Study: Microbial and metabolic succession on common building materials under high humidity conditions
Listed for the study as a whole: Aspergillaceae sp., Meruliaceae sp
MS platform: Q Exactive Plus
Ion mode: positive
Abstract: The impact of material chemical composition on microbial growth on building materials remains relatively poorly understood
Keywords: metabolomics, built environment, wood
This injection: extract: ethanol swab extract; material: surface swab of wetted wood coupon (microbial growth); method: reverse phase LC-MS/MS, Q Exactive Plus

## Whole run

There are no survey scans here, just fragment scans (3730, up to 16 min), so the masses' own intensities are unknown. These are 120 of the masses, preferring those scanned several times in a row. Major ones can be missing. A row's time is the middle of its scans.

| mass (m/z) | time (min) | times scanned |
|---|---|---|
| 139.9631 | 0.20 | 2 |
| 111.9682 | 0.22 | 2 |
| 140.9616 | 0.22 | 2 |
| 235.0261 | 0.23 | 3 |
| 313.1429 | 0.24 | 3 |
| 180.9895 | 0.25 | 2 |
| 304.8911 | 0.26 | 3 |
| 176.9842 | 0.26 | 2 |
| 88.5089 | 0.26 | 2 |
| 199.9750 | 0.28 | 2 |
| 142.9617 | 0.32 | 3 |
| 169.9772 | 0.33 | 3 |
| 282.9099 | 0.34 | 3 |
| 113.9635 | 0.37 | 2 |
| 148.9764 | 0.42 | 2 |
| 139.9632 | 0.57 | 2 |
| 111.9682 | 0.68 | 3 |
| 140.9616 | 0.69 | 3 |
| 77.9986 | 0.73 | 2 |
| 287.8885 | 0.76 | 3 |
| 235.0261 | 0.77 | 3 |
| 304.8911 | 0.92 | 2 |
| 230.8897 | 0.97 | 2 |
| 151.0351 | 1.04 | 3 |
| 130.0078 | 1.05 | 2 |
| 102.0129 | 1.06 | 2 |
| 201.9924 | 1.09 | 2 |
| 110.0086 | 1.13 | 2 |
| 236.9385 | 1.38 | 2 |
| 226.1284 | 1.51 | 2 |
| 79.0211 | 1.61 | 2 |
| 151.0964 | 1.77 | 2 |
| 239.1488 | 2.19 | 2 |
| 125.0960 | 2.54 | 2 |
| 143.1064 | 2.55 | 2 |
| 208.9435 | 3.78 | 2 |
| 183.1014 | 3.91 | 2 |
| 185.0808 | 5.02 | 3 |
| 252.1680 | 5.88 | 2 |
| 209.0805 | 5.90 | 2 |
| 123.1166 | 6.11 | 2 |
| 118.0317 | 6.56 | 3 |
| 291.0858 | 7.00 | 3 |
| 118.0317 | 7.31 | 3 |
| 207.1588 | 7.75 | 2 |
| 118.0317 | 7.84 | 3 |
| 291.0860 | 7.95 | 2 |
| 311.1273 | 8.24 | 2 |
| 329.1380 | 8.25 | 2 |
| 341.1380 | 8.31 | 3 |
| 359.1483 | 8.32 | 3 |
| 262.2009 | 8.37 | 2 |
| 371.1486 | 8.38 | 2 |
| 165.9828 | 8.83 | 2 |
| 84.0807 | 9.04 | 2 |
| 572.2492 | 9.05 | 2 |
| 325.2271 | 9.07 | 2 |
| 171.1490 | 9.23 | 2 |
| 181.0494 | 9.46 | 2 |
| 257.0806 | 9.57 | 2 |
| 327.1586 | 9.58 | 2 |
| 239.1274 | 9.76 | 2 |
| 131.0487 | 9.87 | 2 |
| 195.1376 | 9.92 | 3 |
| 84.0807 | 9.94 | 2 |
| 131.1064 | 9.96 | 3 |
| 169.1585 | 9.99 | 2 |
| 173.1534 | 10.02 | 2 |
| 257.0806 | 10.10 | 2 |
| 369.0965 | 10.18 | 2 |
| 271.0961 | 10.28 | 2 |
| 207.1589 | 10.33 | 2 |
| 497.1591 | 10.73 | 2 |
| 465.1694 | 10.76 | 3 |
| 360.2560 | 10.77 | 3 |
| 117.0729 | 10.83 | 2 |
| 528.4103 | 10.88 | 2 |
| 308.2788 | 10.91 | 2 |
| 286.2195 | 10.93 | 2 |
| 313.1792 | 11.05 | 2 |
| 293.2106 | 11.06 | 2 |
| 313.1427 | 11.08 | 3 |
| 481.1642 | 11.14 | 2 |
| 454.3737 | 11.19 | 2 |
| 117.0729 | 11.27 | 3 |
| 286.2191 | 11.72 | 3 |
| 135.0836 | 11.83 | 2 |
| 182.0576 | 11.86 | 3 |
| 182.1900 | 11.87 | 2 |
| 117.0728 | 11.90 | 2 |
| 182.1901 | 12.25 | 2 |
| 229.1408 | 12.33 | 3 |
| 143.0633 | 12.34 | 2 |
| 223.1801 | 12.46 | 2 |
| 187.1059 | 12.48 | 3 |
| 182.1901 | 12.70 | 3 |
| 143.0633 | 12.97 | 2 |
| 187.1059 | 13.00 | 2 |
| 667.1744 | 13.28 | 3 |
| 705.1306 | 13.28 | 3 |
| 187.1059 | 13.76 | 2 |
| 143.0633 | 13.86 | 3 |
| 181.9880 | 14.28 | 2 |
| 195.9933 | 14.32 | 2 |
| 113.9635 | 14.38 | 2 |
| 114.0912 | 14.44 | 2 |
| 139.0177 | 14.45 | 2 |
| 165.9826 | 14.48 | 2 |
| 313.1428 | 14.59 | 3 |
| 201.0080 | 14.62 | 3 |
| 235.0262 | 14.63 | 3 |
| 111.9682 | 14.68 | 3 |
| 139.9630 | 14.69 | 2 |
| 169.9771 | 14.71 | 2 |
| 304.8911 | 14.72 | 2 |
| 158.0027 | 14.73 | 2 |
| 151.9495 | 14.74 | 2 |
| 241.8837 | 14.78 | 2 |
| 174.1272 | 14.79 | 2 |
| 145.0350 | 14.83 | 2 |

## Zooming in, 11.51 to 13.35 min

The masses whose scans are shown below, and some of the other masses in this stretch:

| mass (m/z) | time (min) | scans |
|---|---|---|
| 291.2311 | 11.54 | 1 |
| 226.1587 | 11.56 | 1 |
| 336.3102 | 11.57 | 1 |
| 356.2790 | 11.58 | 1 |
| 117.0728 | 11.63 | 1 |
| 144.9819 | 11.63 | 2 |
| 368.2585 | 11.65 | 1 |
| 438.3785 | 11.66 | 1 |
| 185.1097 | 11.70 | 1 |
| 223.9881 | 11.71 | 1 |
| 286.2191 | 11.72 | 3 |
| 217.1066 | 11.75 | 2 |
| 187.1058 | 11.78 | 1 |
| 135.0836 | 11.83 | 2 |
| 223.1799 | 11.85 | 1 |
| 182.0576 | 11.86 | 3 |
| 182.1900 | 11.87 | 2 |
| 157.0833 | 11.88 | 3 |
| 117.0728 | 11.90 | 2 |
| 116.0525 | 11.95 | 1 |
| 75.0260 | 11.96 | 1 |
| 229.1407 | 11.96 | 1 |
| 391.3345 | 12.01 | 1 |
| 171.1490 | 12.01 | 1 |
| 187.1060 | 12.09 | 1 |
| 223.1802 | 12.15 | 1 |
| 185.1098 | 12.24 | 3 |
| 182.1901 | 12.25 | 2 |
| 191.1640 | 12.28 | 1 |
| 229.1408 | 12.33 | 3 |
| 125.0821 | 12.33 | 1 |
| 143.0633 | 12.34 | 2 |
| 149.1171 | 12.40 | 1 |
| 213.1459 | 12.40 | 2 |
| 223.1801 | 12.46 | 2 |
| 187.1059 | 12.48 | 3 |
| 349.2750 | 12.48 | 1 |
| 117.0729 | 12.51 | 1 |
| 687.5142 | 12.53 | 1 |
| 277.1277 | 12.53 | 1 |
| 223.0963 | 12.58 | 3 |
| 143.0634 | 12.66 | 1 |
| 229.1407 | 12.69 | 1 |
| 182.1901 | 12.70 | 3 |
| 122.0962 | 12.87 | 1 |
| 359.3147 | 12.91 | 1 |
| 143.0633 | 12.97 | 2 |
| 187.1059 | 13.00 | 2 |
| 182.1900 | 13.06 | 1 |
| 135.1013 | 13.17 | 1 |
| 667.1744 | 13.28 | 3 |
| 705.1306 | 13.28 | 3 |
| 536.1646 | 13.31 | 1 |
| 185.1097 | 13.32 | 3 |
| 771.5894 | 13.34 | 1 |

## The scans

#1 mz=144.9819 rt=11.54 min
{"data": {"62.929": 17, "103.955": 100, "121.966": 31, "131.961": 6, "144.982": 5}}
Likely inorganic or metal-containing ion.

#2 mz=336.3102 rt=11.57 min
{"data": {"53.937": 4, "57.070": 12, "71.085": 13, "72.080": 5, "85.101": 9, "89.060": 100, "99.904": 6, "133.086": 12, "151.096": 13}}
Likely Triethylene Glycol Monododecyl Ether, CCCCCCCCCCCCOCCOCCOCCO or a close isomer (C18H38O4, [M+NH4]+).
Peak formulas, by exact mass: 57.070 = C4H9+; 71.085 = C5H11+; 85.101 = C6H13+; 151.096 = C6H15O4+ (loss of C12H27N)

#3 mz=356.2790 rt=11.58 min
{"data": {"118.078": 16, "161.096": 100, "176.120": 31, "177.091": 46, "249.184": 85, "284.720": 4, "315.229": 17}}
[M+NH4]+ of C20H34O4; best candidate, uncertain: 1,4-bis(2-tert-butylperoxypropan-2-yl)benzene, CC(C)(C)OOC(C)(C)c1ccc(C(C)(C)OOC(C)(C)C)cc1.
Ranked candidates for C20H34O4 [M+NH4]+: 0.56 1,4-bis(2-tert-butylperoxypropan-2-yl)benzene, CC(C)(C)OOC(C)(C)c1ccc(C(C)(C)OOC(C)(C)C)cc1; 0.44 other
Peak formulas, by exact mass: 118.078 = C9H10+•; 161.096 = C11H13O+; 176.120 = C12H16O+•; 177.091 = C11H13O2+

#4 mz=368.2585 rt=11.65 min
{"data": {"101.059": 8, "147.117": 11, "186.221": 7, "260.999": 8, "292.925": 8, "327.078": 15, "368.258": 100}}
Ion formula probably C24H34NO2+. A better scan would help confirm this.

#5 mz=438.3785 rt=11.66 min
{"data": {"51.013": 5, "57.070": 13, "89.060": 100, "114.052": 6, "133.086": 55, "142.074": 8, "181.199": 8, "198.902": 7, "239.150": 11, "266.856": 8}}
Ion C23H52NO6+, likely [M+NH4]+ of C23H48O6; structure open.
Ranked candidates for C23H48O6 [M+NH4]+: 0.13 2-[2-[2-[2-(2-tridecoxyethoxy)ethoxy]ethoxy]ethoxy]ethanol, CCCCCCCCCCCCCOCCOCCOCCOCCOCCO; 0.08 CCCCCCCCCCCC(C)OCCOCCOCCOCCOCCO (in silico); 0.03 CCCCCCCC(CCCCC)OCCOCCOCCOCCOCCO; 0.76 other
Peak formulas, by exact mass: 57.070 = C4H9+

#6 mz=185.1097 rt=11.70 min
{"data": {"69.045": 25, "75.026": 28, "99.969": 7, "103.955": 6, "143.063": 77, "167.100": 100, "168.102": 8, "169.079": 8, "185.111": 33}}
Losses from the precursor: H2O to 167.100, C3H6 to 143.063. Small ions: 69.045 C3H5N2+.

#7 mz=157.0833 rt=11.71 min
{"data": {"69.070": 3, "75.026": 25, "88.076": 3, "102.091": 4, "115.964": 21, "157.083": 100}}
Composition C6H14NaO3+; not identified further. Another ion of the same compound would help confirm this.

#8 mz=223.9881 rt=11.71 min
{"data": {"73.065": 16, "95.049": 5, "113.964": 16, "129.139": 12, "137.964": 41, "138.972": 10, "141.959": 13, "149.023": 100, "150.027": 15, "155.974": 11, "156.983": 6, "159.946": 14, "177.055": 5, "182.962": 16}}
Likely inorganic or metal-containing ion.

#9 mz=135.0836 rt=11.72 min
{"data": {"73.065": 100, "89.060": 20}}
Ion C6H15OS+, likely [M+H]+ of C6H14OS; structure open.
Peak formulas, by exact mass: 73.065 = C4H9O+ (loss of C2H6S)

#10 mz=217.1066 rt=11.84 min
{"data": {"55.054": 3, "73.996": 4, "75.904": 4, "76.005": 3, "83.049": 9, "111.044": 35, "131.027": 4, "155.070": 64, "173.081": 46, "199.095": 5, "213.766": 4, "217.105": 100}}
Ion C10H17O5+, likely [M+H]+ of C10H16O5; structure open.
Peak formulas, by exact mass: 55.054 = C4H7+ (loss of C6H10O5); 83.049 = C5H7O+ (loss of C5H10O4); 111.044 = C6H7O2+ (loss of C4H10O3); 155.070 = C8H11O3+ (loss of C2H6O2); 173.081 = C8H13O4+ (loss of C2H4O); 217.105 = C10H17O5+ (precursor)

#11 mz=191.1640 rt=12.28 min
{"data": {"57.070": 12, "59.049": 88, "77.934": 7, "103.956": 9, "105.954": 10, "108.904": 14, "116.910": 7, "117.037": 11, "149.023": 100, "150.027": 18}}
Ion C10H23O3+, likely [M+H]+ of C10H22O3; structure open. Some main peaks are unassigned, so the spectrum may be mixed.

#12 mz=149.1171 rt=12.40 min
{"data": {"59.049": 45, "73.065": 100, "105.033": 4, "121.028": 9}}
Ion C7H17O3+, likely [M+H]+ of C7H16O3; structure open. Class: Organooxygen compounds.
Ranked candidates for C7H16O3 [M+H]+: 0.21 1-(1-methoxypropan-2-yloxy)propan-2-ol, COCC(C)OCC(C)O; 0.03 2-(2-methoxypropoxy)propan-1-ol, COC(C)COC(C)CO; 0.76 other
Peak formulas, by exact mass: 59.049 = C3H7O+ (loss of C4H10O2); 73.065 = C4H9O+ (loss of C3H8O2)

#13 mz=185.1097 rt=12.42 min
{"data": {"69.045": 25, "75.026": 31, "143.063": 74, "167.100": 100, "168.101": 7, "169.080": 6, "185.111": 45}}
Losses from the precursor: H2O to 167.100, C3H6 to 143.063. Small ions: 69.045 C3H5N2+.

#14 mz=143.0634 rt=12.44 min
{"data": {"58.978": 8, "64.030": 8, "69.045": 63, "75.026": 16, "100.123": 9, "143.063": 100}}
Ion C6H11N2S+, likely [M+H]+ of C6H10N2S; structure open.
Peak formulas, by exact mass: 64.030 = C5H4+•; 69.045 = C3H5N2+ (loss of C3H6S); 75.026 = C3H7S+ (loss of C3H4N2); 143.063 = C6H11N2S+ (precursor)

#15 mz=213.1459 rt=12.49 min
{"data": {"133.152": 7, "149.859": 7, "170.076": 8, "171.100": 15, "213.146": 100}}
Composition C10H22NaO3+; not identified further. Another ion of the same compound would help confirm this.

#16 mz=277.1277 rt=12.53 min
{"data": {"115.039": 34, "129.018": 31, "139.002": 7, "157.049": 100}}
Triethyl citrate, CCOC(=O)CC(O)(CC(=O)OCC)C(=O)OCC; C12H20O7, [M+H]+. No standard was run. Class: Carboxylic acids and derivatives.
Ranked candidates for C12H20O7 [M+H]+: 0.96 Triethyl citrate, CCOC(=O)CC(O)(CC(=O)OCC)C(=O)OCC; 0.04 other
Peak formulas, by exact mass: 115.039 = C5H7O3+ (loss of C7H14O4); 129.018 = C5H5O4+ (loss of C7H16O3); 157.049 = C7H9O4+ (loss of C5H12O3)

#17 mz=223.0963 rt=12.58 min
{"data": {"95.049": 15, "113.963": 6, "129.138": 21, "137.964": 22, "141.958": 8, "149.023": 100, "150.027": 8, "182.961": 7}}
[M+H]+ of C12H14O4: Diethyl phthalate, CCOC(=O)c1ccccc1C(=O)OCC, or an isomer much like it. Class: Benzene and substituted derivatives.
Ranked candidates for C12H14O4 [M+H]+: 0.47 Diethyl phthalate, CCOC(=O)c1ccccc1C(=O)OCC; 0.53 other
Peak formulas, by exact mass: 95.049 = C6H7O+ (loss of C6H8O3); 149.023 = C8H5O3+ (loss of C4H10O)

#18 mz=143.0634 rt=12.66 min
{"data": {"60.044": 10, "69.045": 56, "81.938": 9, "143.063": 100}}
Ion C6H11N2S+, likely [M+H]+ of C6H10N2S; structure open.
Peak formulas, by exact mass: 69.045 = C3H5N2+ (loss of C3H6S); 143.063 = C6H11N2S+ (precursor)

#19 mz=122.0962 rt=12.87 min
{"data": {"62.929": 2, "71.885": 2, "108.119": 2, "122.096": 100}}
Composition C8H12N+; not identified further.

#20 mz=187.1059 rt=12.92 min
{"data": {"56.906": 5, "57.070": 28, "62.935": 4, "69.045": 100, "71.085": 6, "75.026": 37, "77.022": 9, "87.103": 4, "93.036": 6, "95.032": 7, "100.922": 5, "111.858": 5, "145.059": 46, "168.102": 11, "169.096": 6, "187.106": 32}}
Losses from the precursor: C3H6 to 145.059. Small ions: 71.085 C5H11+, 69.045 C3H5N2+, 57.070 C4H9+.

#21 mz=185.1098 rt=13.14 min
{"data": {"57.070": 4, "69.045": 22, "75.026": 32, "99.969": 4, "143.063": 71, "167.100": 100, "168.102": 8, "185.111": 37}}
Losses from the precursor: H2O to 167.100, C3H6 to 143.063. Small ions: 69.045 C3H5N2+.

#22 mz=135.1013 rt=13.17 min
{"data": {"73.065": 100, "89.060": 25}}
Likely 2-(2-Ethoxyethoxy)ethanol, CCOCCOCCO (C6H14O3, [M+H]+).
Ranked candidates for C6H14O3 [M+H]+: 0.80 2-(2-Ethoxyethoxy)ethanol, CCOCCOCCO; 0.20 other
Peak formulas, by exact mass: 73.065 = C4H9O+ from *CCOCC; 89.060 = C4H9O2+ (loss of C2H6O)

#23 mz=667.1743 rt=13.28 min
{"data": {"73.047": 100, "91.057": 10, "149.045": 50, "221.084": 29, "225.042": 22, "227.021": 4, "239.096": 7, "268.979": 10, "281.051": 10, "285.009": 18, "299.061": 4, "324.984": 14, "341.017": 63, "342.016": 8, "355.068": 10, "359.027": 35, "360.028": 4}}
Likely siloxane background ion.

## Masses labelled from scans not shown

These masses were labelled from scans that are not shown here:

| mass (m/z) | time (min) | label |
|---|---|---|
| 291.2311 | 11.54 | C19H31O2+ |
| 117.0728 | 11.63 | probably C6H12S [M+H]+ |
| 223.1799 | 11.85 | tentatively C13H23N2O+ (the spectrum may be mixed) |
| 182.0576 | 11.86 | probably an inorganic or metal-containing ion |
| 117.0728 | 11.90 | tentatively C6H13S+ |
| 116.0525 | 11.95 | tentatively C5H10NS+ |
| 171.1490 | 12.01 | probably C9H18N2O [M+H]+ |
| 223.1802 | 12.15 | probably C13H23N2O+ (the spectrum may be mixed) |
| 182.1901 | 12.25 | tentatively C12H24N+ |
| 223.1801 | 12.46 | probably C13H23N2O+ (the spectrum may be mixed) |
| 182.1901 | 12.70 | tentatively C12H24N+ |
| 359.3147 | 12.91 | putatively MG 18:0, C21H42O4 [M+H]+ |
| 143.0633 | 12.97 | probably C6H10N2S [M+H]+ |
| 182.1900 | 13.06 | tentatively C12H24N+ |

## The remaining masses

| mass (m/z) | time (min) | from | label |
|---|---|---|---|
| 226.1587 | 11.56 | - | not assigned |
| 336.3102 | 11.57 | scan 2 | likely Triethylene Glycol Monododecyl Ether or an isomer, C18H38O4 [M+NH4]+, usually a lab contaminant |
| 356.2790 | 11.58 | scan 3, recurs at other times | tentatively 1,4-bis(2-tert-butylperoxypropan-2-yl)benzene, C20H34O4 [M+NH4]+, usually a lab contaminant (perhaps background, or a peak's tail) |
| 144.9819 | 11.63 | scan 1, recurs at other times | probably an inorganic or metal-containing ion (perhaps background, or a peak's tail) |
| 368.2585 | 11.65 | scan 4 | tentatively C24H34NO2+ |
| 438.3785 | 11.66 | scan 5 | probably C23H48O6 [M+NH4]+ |
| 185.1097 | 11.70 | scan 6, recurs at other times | not assigned (perhaps background, or a peak's tail) |
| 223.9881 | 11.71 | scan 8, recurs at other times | probably an inorganic or metal-containing ion (perhaps background, or a peak's tail) |
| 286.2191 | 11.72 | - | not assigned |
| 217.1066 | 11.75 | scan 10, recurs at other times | probably C10H16O5 [M+H]+ (perhaps background, or a peak's tail) |
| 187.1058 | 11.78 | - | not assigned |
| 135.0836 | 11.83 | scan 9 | probably C6H14OS [M+H]+ |
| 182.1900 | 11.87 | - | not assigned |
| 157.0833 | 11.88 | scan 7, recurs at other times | probably C6H14NaO3+ (perhaps background, or a peak's tail) |
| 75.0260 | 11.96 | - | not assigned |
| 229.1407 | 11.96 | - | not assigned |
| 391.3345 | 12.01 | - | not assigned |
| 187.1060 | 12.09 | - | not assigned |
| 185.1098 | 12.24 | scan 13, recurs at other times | not assigned (perhaps background, or a peak's tail) |
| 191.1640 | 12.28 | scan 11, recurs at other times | probably C10H22O3 [M+H]+ (the spectrum may be mixed) (perhaps background, or a peak's tail) |
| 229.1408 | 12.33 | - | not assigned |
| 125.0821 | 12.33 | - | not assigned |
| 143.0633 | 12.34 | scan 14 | probably C6H10N2S [M+H]+ |
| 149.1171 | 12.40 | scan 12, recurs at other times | probably C7H16O3 [M+H]+ (perhaps background, or a peak's tail) |
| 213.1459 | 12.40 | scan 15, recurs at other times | probably C10H22NaO3+ (perhaps background, or a peak's tail) |
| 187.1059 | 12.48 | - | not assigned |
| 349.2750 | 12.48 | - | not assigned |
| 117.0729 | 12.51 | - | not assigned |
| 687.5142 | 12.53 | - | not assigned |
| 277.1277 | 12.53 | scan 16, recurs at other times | Triethyl citrate, C12H20O7 [M+H]+, usually a lab contaminant (perhaps background, or a peak's tail) |
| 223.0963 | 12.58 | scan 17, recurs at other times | Diethyl phthalate or an isomer, C12H14O4 [M+H]+, usually a lab contaminant (perhaps background, or a peak's tail) |
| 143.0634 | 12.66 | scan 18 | probably C6H10N2S [M+H]+ |
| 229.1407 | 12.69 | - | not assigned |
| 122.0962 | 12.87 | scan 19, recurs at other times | probably C8H12N+ (perhaps background, or a peak's tail) |
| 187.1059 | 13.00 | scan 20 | not assigned |
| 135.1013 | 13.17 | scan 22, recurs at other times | likely 2-(2-Ethoxyethoxy)ethanol, C6H14O3 [M+H]+, usually a lab contaminant (perhaps background, or a peak's tail) |
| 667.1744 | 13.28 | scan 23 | probably a siloxane background ion |
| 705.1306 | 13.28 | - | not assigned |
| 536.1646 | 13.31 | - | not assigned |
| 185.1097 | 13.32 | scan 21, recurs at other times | not assigned (perhaps background, or a peak's tail) |
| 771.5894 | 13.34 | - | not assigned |